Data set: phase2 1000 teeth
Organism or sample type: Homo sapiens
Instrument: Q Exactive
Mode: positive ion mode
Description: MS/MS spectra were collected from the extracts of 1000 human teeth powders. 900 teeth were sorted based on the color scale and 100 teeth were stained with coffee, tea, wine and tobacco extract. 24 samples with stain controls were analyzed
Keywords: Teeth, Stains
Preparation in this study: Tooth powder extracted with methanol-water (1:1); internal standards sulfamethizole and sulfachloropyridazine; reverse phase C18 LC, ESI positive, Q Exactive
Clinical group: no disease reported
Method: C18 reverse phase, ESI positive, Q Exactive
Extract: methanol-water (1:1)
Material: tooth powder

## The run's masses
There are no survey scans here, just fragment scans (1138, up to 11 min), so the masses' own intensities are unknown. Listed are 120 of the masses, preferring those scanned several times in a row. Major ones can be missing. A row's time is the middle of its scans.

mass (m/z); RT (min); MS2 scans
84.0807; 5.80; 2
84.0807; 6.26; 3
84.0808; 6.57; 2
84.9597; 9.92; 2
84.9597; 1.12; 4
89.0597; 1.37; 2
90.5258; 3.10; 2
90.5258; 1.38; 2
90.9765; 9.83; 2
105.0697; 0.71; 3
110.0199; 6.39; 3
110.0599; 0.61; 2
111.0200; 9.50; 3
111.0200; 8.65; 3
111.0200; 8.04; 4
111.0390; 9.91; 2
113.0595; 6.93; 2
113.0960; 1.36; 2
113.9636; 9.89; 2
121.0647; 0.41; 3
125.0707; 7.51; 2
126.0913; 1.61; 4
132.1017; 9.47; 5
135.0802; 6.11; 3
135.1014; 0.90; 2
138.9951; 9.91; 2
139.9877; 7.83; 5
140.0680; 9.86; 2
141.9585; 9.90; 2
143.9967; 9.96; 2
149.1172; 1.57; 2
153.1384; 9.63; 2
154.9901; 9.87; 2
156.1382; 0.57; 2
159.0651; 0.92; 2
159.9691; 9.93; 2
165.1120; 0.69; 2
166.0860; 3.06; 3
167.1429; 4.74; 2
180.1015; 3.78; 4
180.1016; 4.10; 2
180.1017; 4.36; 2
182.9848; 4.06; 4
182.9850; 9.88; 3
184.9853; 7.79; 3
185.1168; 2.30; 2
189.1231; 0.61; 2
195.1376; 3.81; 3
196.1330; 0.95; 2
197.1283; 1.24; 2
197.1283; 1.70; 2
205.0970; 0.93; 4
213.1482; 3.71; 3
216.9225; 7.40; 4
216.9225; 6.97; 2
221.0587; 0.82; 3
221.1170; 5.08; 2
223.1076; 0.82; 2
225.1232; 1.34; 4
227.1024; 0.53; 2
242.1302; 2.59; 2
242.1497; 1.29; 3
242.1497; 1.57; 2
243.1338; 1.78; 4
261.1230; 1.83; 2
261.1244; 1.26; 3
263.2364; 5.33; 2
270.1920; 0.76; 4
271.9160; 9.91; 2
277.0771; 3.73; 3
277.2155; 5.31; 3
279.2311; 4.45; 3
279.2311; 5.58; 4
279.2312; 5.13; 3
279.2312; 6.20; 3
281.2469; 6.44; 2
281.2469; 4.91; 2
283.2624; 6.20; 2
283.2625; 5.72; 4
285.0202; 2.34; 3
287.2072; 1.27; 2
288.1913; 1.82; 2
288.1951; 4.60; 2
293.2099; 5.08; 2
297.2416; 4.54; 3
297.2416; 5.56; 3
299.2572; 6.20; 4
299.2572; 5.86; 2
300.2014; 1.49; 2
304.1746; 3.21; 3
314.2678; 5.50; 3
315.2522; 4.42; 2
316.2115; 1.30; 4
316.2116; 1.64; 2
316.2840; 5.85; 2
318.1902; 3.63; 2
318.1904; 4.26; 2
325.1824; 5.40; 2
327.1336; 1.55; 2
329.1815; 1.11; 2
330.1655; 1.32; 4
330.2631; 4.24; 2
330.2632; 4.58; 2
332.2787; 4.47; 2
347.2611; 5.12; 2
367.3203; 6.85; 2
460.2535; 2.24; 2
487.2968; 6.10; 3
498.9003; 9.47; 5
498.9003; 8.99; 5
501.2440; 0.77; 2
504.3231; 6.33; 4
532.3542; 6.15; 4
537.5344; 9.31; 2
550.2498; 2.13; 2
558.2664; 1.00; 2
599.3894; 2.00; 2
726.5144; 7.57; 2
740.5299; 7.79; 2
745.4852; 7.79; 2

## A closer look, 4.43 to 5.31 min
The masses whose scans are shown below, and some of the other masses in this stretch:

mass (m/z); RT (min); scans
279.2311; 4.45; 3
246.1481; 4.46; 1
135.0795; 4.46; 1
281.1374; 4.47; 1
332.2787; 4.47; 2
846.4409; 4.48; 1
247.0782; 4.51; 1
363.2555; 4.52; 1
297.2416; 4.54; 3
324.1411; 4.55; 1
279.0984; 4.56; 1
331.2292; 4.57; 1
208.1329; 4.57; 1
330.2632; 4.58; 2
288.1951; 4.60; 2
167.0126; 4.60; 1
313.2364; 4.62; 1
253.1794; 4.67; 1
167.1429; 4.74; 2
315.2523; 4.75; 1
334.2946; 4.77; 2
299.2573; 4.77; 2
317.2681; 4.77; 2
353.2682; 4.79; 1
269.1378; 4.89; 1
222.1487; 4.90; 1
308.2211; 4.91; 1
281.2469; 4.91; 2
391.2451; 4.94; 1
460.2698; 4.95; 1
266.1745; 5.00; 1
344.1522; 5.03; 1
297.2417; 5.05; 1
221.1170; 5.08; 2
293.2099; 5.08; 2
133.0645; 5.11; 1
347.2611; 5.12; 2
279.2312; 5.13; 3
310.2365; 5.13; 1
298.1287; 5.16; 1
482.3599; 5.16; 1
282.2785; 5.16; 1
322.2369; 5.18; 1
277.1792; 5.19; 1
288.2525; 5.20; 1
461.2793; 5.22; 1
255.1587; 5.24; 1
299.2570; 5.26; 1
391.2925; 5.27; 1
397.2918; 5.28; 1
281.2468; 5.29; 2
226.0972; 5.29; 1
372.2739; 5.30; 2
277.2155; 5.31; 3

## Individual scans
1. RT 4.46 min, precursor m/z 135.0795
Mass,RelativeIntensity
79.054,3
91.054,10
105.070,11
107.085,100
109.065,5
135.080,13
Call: Likely formula C9H10O ([M+H]+, ion C9H11O+). Likely class: Benzene and substituted derivatives.
Structure candidates for C9H10O [M+H]+, most likely first: 3,4-Dimethylbenzaldehyde, Cc1ccc(C=O)cc1C (0.15) | 2,4-Dimethylbenzaldehyde, Cc1ccc(C=O)c(C)c1 (0.07) | 3,5-Dimethylbenzaldehyde, Cc1cc(C)cc(C=O)c1 (0.04) | none of these (0.74)
Peak formulas, by exact mass: 91.054 C7H7+ | 105.070 C8H9+ | 107.085 C8H11+ | 109.065 C7H9O+ | 135.080 C9H11O+ precursor

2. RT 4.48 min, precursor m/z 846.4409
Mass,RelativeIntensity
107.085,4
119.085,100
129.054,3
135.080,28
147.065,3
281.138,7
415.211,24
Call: Ion formula probably C48H64NO12+. Another ion of the same compound would help confirm this.
Peak formulas, by exact mass: 107.085 C8H11+ | 119.085 C9H11+ | 135.080 C9H11O+ | 281.138 C15H21O5+ | 415.211 C24H31O6+

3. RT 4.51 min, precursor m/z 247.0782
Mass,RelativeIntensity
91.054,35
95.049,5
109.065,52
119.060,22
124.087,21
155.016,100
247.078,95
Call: Likely 1-methyl-4-(4-methylphenyl)sulfonylbenzene, Cc1ccc(S(=O)(=O)c2ccc(C)cc2)cc1 (C14H14O2S, [M+H]+). Likely class: Benzene and substituted derivatives.
Structure candidates for C14H14O2S [M+H]+, most likely first: 1-methyl-4-(4-methylphenyl)sulfonylbenzene, Cc1ccc(S(=O)(=O)c2ccc(C)cc2)cc1 (0.73) | none of these (0.27)
Peak formulas, by exact mass: 91.054 C7H7+ from *c1ccc(C)cc1 | 95.049 C6H7O+ | 109.065 C7H9O+ | 155.016 C7H7O2S+ from *S(=O)(=O)c1ccc(C)cc1 | 247.078 C14H15O2S+ precursor

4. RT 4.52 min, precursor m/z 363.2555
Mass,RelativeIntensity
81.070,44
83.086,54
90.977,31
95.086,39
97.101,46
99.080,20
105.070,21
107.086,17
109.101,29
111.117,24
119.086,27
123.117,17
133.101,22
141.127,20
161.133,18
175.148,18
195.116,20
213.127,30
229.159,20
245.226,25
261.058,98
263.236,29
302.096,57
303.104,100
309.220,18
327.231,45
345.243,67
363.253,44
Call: Low-mass fragments fit 161.133 C12H17+, 141.127 C9H17O+, 133.101 C10H13+, 123.117 C9H15+, 119.086 C9H11+, 111.117 C8H15+, 109.101 C8H13+, 107.086 C8H11+, 105.070 C8H9+, 99.080 C6H11O+, 97.101 C7H13+, 95.086 C7H11+, 83.086 C6H11+, 81.070 C6H9+.

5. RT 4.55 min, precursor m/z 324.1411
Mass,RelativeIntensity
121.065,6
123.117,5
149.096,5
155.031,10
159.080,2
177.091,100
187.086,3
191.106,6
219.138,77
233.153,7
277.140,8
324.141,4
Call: Ion formula probably C14H23NNaO6+.
Peak formulas, by exact mass: 121.065 C8H9O+ | 123.117 C9H15+ | 149.096 C10H13O+ | 155.031 C5H8NaO4+ | 177.091 C11H13O2+ | 191.106 C12H15O2+ | 324.141 C14H23NNaO6+ precursor

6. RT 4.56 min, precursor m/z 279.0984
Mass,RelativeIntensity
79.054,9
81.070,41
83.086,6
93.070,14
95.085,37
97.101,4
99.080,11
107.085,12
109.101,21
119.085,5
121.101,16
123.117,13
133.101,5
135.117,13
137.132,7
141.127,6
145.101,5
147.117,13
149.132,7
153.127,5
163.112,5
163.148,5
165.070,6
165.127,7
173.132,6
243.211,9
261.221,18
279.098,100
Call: Low-mass fragments fit 165.127 C11H17O+, 153.127 C10H17O+, 145.101 C11H13+, 141.127 C9H17O+, 137.132 C10H17+, 135.117 C10H15+, 133.101 C10H13+, 123.117 C9H15+, 121.101 C9H13+, 119.085 C9H11+, 109.101 C8H13+, 107.085 C8H11+, 99.080 C6H11O+, 97.101 C7H13+, 95.085 C7H11+, 93.070 C7H9+, 83.086 C6H11+, 81.070 C6H9+, 79.054 C6H7+. Tentative formulas, best first: C11H20O6P+ 0.35.

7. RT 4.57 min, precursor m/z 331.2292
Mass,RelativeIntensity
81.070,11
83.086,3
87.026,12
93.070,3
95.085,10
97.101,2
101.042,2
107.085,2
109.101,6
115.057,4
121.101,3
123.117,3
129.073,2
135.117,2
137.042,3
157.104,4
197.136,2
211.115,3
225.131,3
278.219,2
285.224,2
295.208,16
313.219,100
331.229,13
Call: Likely formula C18H34O3S ([M+H]+, ion C18H35O3S+).
Structure candidates for C18H34O3S [M+H]+, most likely first: O=C(O)CCCCCCCC1CCC(CCCCCCO)S1 (in silico) (0.07) | 8-[3-[(2R)-2-hydroxyoctyl]thiiran-2-yl]octanoic acid, CCCCCCC(O)CC1SC1CCCCCCCC(=O)O (0.04) | none of these (0.89)
Peak formulas, by exact mass: 81.070 C6H9+ | 87.026 C4H7S+ | 95.085 C7H11+ | 109.101 C8H13+ | 115.057 C6H11S+ | 295.208 C18H31OS+ | 313.219 C18H33O2S+ | 331.229 C18H35O3S+ precursor

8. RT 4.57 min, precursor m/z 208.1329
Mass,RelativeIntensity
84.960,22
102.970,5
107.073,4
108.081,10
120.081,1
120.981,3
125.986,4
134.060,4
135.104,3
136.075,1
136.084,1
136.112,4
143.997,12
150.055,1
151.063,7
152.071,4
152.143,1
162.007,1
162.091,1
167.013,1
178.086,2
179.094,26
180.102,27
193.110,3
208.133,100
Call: Ion formula C12H18NO2+; adduct and structure open. Likely class: Benzene and substituted derivatives. This scan alone may not settle the call.
Peak formulas, by exact mass: 107.073 C7H9N+• | 108.081 C7H10N+ | 134.060 C8H8NO+ | 135.104 C9H13N+• | 136.112 C9H14N+ | 151.063 C8H9NO2+• | 152.071 C8H10NO2+ | 178.086 C10H12NO2+ | 179.094 C10H13NO2+• | 180.102 C10H14NO2+ | 193.110 C11H15NO2+• | 208.133 C12H18NO2+ precursor

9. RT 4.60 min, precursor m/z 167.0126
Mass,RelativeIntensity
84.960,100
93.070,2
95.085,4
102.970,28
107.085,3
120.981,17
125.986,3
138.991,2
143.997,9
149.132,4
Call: Likely inorganic or metal-containing ion.

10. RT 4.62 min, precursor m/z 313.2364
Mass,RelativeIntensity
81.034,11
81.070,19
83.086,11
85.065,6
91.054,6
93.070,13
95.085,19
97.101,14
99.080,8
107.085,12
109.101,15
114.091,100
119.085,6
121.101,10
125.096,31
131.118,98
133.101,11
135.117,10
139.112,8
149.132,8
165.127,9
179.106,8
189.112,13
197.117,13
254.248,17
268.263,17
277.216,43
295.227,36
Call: Ion formula probably C18H33O4+.
Peak formulas, by exact mass: 81.034 C5H5O+ | 81.070 C6H9+ | 83.086 C6H11+ | 85.065 C5H9O+ | 91.054 C7H7+ | 93.070 C7H9+ | 95.085 C7H11+ | 97.101 C7H13+ | 99.080 C6H11O+ | 107.085 C8H11+ | 109.101 C8H13+ | 119.085 C9H11+ | 121.101 C9H13+ | 125.096 C8H13O+ | 133.101 C10H13+ | 135.117 C10H15+ | 139.112 C9H15O+ | 149.132 C11H17+ | 165.127 C11H17O+ | 189.112 C9H17O4+ | 197.117 C11H17O3+ | 277.216 C18H29O2+ | 295.227 C18H31O3+

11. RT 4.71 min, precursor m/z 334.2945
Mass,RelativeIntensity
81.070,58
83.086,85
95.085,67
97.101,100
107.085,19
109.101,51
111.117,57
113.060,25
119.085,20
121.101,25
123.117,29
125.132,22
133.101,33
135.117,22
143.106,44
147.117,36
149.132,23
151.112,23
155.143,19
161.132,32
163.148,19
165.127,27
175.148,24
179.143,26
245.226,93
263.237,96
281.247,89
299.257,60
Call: [M+NH4]+ of C18H36O4; probably 9,10-Dihydroxystearic acid, CCCCCCCCC(O)C(O)CCCCCCCC(=O)O or a near isomer. Likely class: Fatty Acyls.
Structure candidates for C18H36O4 [M+NH4]+, most likely first: 9,10-Dihydroxystearic acid, CCCCCCCCC(O)C(O)CCCCCCCC(=O)O (0.47) | 9,18-dihydroxyoctadecanoic acid, O=C(O)CCCCCCCC(O)CCCCCCCCCO (0.05) | 10,11-dihydroxy stearic acid, CCCCCCCC(O)C(O)CCCCCCCCC(=O)O (0.04) | 10,18-dihydroxyoctadecanoic acid, O=C(O)CCCCCCCCC(O)CCCCCCCCO (0.04) | 8,10-dihydroxyoctadecanoic acid, CCCCCCCCC(O)CC(O)CCCCCCC(=O)O (0.03) | none of these (0.37)
Peak formulas, by exact mass: 81.070 C6H9+ | 83.086 C6H11+ | 95.085 C7H11+ | 97.101 C7H13+ | 107.085 C8H11+ | 109.101 C8H13+ | 111.117 C8H15+ | 113.060 C6H9O2+ | 119.085 C9H11+ | 121.101 C9H13+ | 123.117 C9H15+ | 125.132 C9H17+ | 133.101 C10H13+ | 135.117 C10H15+ | 143.106 C8H15O2+ | 147.117 C11H15+ | 149.132 C11H17+ | 151.112 C10H15O+ | 155.143 C10H19O+ | 161.132 C12H17+ | 163.148 C12H19+ | 165.127 C11H17O+ | 175.148 C13H19+ | 179.143 C12H19O+ | 245.226 C18H29+ | 263.237 C18H31O+ | 281.247 C18H33O2+ | 299.257 C18H35O3+

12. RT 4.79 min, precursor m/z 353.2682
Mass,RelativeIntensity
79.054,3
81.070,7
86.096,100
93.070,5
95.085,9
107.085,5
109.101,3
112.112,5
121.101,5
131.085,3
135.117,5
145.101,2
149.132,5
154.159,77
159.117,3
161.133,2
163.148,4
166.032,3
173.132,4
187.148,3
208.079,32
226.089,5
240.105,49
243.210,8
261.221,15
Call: Low-mass fragments fit 154.159 C10H20N+, 121.101 C9H13+, 112.112 C7H14N+, 107.085 C8H11+, 95.085 C7H11+, 93.070 C7H9+, 86.096 C5H12N+, 81.070 C6H9+.

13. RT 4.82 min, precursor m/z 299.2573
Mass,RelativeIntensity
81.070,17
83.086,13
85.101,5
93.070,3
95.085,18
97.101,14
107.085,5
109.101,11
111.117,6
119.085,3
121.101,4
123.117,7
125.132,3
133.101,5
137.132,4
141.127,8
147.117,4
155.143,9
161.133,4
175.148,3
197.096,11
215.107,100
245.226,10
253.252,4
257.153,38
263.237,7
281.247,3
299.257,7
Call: Appears at about the same time as scan 11, and together they fit one molecule, C18H36O4, as [M+NH4]+ there and [M+H-H2O]+ here. The ion is then C18H35O3+.

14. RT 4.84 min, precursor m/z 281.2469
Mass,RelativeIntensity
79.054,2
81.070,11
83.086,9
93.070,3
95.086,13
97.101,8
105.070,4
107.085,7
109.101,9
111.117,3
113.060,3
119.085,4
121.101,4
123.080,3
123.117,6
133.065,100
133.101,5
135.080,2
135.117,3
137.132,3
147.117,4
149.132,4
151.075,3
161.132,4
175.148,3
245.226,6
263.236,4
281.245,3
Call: Ion formula C18H33O2+; adduct and structure open.

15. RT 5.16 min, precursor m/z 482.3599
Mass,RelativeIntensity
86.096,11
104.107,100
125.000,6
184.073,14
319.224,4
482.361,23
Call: Likely the lipid LPC O-16:0 (C24H52NO6P, [M+H]+).
Peak formulas, by exact mass: 86.096 C5H12N+ | 104.107 C5H14NO+ | 125.000 C2H6O4P+ | 184.073 C5H15NO4P+ | 482.361 C24H53NO6P+ precursor

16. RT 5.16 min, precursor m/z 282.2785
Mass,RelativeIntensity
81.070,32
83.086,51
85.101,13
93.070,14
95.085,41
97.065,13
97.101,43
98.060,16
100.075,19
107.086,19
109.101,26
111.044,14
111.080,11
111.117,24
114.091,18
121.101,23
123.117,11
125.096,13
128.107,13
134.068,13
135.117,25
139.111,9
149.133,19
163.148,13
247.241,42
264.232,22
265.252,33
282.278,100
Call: Tentatively the lipid FA 18:1 amide (C18H35NO, [M+H]+).
Peak formulas, by exact mass: 81.070 C6H9+ | 83.086 C6H11+ | 85.101 C6H13+ | 93.070 C7H9+ | 95.085 C7H11+ | 97.065 C6H9O+ | 97.101 C7H13+ | 98.060 C5H8NO+ | 100.075 C5H10NO+ | 107.086 C8H11+ | 109.101 C8H13+ | 111.080 C7H11O+ | 111.117 C8H15+ | 114.091 C6H12NO+ | 121.101 C9H13+ | 123.117 C9H15+ | 125.096 C8H13O+ | 128.107 C7H14NO+ | 135.117 C10H15+ | 139.111 C9H15O+ | 149.133 C11H17+ | 247.241 C18H31+ | 265.252 C18H33O+ | 282.278 C18H36NO+ precursor

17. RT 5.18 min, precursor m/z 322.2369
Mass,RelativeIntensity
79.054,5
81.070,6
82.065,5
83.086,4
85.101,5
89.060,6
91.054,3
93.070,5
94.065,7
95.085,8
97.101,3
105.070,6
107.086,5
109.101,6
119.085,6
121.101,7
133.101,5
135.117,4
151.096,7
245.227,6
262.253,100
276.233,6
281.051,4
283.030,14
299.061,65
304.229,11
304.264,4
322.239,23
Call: Ion formula probably C19H32NO3+.
Peak formulas, by exact mass: 79.054 C6H7+ | 81.070 C6H9+ | 82.065 C5H8N+ | 83.086 C6H11+ | 85.101 C6H13+ | 93.070 C7H9+ | 94.065 C6H8N+ | 95.085 C7H11+ | 105.070 C8H9+ | 107.086 C8H11+ | 109.101 C8H13+ | 119.085 C9H11+ | 121.101 C9H13+ | 133.101 C10H13+ | 135.117 C10H15+ | 245.227 C18H29+ | 276.233 C18H30NO+ | 322.239 C19H32NO3+ precursor

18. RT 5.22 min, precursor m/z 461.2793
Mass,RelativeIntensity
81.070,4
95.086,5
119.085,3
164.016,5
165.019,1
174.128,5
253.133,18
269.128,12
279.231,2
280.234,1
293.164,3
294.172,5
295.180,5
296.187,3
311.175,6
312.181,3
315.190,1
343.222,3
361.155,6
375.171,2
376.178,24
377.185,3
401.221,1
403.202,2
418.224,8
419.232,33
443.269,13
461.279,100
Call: Ion formula C29H37N2O3+; adduct and structure open.
Peak formulas, by exact mass: 81.070 C6H9+ | 95.086 C7H11+ | 119.085 C9H11+ | 174.128 C12H16N+ | 253.133 C16H17N2O+ | 269.128 C16H17N2O2+ | 279.231 C18H31O2+ | 293.164 C19H21N2O+ | 294.172 C19H22N2O+• | 295.180 C19H23N2O+ | 296.187 C19H24N2O+• | 311.175 C19H23N2O2+ | 361.155 C22H21N2O3+ | 375.171 C23H23N2O3+ | 376.178 C23H24N2O3+• | 377.185 C23H25N2O3+ | 403.202 C25H27N2O3+ | 418.224 C26H30N2O3+• | 419.232 C26H31N2O3+ | 443.269 C29H35N2O2+ | 461.279 C29H37N2O3+ precursor

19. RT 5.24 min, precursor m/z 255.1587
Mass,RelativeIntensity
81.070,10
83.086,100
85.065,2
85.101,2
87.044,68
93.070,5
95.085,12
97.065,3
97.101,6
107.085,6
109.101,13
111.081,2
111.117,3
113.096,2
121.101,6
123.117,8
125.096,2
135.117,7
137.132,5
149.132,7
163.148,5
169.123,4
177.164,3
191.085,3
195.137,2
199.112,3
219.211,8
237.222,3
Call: Likely formula C14H22O4 ([M+H]+, ion C14H23O4+).
Structure candidates for C14H22O4 [M+H]+, most likely first: 6-(2-methylprop-2-enoyloxy)hexyl 2-methylprop-2-enoate, C=C(C)C(=O)OCCCCCCOC(=O)C(=C)C (0.47) | 6-but-2-enoyloxyhexyl but-2-enoate, CC=CC(=O)OCCCCCCOC(=O)C=CC (0.13) | C=C(C)C(=O)OCCC(C)CCOC(=O)C(=C)C (0.04) | none of these (0.36)
Peak formulas, by exact mass: 81.070 C6H9+ | 83.086 C6H11+ | 87.044 C4H7O2+ | 93.070 C7H9+ | 95.085 C7H11+ | 97.101 C7H13+ | 107.085 C8H11+ | 109.101 C8H13+ | 121.101 C9H13+ | 123.117 C9H15+ | 135.117 C10H15+ | 137.132 C10H17+ | 149.132 C11H17+ | 163.148 C12H19+

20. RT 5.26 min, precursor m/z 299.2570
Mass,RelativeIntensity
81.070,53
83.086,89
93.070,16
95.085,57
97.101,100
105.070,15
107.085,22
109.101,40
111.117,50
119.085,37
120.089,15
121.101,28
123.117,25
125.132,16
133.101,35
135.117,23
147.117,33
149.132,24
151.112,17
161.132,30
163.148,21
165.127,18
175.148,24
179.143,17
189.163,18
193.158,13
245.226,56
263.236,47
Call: Likely formula C18H34O3 ([M+H]+, ion C18H35O3+).
Structure candidates for C18H34O3 [M+H]+, most likely first: FA 18:1+1O, CCCCCCCCC1OC1CCCCCCCC(=O)O (0.31) | 10-Oxooctadecanoic acid, CCCCCCCCC(=O)CCCCCCCCC(=O)O (0.05) | 12-Oxooctadecanoic acid, CCCCCCC(=O)CCCCCCCCCCC(=O)O (0.04) | none of these (0.60)
Peak formulas, by exact mass: 81.070 C6H9+ | 83.086 C6H11+ | 93.070 C7H9+ | 95.085 C7H11+ | 97.101 C7H13+ | 105.070 C8H9+ | 107.085 C8H11+ | 109.101 C8H13+ | 111.117 C8H15+ | 119.085 C9H11+ | 121.101 C9H13+ | 123.117 C9H15+ | 125.132 C9H17+ | 133.101 C10H13+ | 135.117 C10H15+ | 147.117 C11H15+ | 149.132 C11H17+ | 151.112 C10H15O+ | 161.132 C12H17+ | 163.148 C12H19+ | 245.226 C18H29+ | 263.236 C18H31O+

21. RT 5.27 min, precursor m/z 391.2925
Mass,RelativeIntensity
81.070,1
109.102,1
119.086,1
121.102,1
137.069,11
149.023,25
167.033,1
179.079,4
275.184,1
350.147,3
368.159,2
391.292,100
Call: Ion formula C21H40N2NaO3+; adduct and structure open.

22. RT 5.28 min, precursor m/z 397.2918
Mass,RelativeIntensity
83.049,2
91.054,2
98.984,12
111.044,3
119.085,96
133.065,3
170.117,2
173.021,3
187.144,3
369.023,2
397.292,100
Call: Likely the lipid MG 18:0;O (C21H42O5, [M+Na]+). Another ion of the same compound would help confirm this.
Peak formulas, by exact mass: 119.085 C9H11+ | 397.292 C21H42NaO5+ precursor

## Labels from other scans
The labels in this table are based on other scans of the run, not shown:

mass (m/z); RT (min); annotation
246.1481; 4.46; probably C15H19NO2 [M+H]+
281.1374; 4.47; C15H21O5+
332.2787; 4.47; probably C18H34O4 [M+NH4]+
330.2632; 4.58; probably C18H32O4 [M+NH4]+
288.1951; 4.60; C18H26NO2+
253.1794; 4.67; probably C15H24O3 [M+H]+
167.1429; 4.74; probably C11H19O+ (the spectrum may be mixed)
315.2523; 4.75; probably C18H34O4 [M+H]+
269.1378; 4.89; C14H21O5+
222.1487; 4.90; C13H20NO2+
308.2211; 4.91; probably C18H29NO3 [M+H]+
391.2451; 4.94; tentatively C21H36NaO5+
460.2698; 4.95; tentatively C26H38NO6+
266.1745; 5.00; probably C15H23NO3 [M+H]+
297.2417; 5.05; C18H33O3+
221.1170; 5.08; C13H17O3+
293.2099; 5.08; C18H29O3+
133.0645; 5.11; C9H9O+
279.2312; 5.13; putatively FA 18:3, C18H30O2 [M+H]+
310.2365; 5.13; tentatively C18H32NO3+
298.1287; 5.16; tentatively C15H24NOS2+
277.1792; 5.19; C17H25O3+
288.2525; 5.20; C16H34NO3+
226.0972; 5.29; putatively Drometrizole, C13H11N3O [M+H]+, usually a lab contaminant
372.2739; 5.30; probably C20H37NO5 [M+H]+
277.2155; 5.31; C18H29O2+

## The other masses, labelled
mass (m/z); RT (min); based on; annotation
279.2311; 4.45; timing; probably [M+H-2H2O]+ of the molecule that gives 332.2787 (C18H34O4)
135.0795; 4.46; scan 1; probably C9H10O [M+H]+
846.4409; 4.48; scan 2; tentatively C48H64NO12+
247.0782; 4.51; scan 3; likely 1-methyl-4-(4-methylphenyl)sulfonylbenzene, C14H14O2S [M+H]+, usually a lab contaminant
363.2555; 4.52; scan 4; unlabelled
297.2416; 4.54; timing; probably [M+H-H2O]+ of the molecule that gives 332.2787 (C18H34O4)
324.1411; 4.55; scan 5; tentatively C14H23NNaO6+
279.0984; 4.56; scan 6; unlabelled
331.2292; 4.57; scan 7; probably C18H34O3S [M+H]+
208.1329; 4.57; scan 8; probably C12H18NO2+
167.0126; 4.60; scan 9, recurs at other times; probably an inorganic or metal-containing ion (perhaps background, or a peak's tail)
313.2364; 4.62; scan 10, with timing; probably [M+H]+ of the molecule that gives 330.2632 (C18H32O4)
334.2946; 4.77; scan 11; likely 9,10-Dihydroxystearic acid or an isomer, C18H36O4 [M+NH4]+
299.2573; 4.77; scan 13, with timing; probably [M+H-H2O]+ of the molecule that gives 334.2946 (likely 9,10-Dihydroxystearic acid or an isomer)
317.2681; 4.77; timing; probably [M+H]+ of the molecule that gives 334.2946 (likely 9,10-Dihydroxystearic acid or an isomer)
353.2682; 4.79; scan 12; unlabelled
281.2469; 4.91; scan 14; probably C18H33O2+
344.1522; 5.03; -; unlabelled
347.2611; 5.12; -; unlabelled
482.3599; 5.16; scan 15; likely LPC O-16:0, C24H52NO6P [M+H]+
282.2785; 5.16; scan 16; tentatively FA 18:1 amide, C18H35NO [M+H]+, usually a lab contaminant
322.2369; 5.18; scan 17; tentatively C19H32NO3+
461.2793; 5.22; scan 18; C29H37N2O3+
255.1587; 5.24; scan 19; probably C14H22O4 [M+H]+
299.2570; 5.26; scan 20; probably C18H34O3 [M+H]+
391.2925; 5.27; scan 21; probably C21H40N2NaO3+
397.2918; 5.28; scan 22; likely MG 18:0;O, C21H42O5 [M+Na]+
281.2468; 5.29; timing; probably [M+H-H2O]+ of the molecule that gives 299.2570 (C18H34O3)

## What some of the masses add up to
- At 4.47 min, 3 masses probably come from one molecule, C18H34O4: 332.2787 [M+NH4]+, 297.2416 [M+H-H2O]+ and 279.2311 [M+H-2H2O]+.
- At 4.58 min, 2 masses probably come from one molecule, C18H32O4: 330.2632 [M+NH4]+ and 313.2364 [M+H]+.
- At 4.77 min, 3 masses probably come from one molecule, likely 9,10-Dihydroxystearic acid or an isomer (C18H36O4): 334.2946 [M+NH4]+, 317.2681 [M+H]+ and 299.2573 [M+H-H2O]+.
- At 5.26 min, 2 masses probably come from one molecule, C18H34O3: 299.2570 [M+H]+ and 281.2468 [M+H-H2O]+.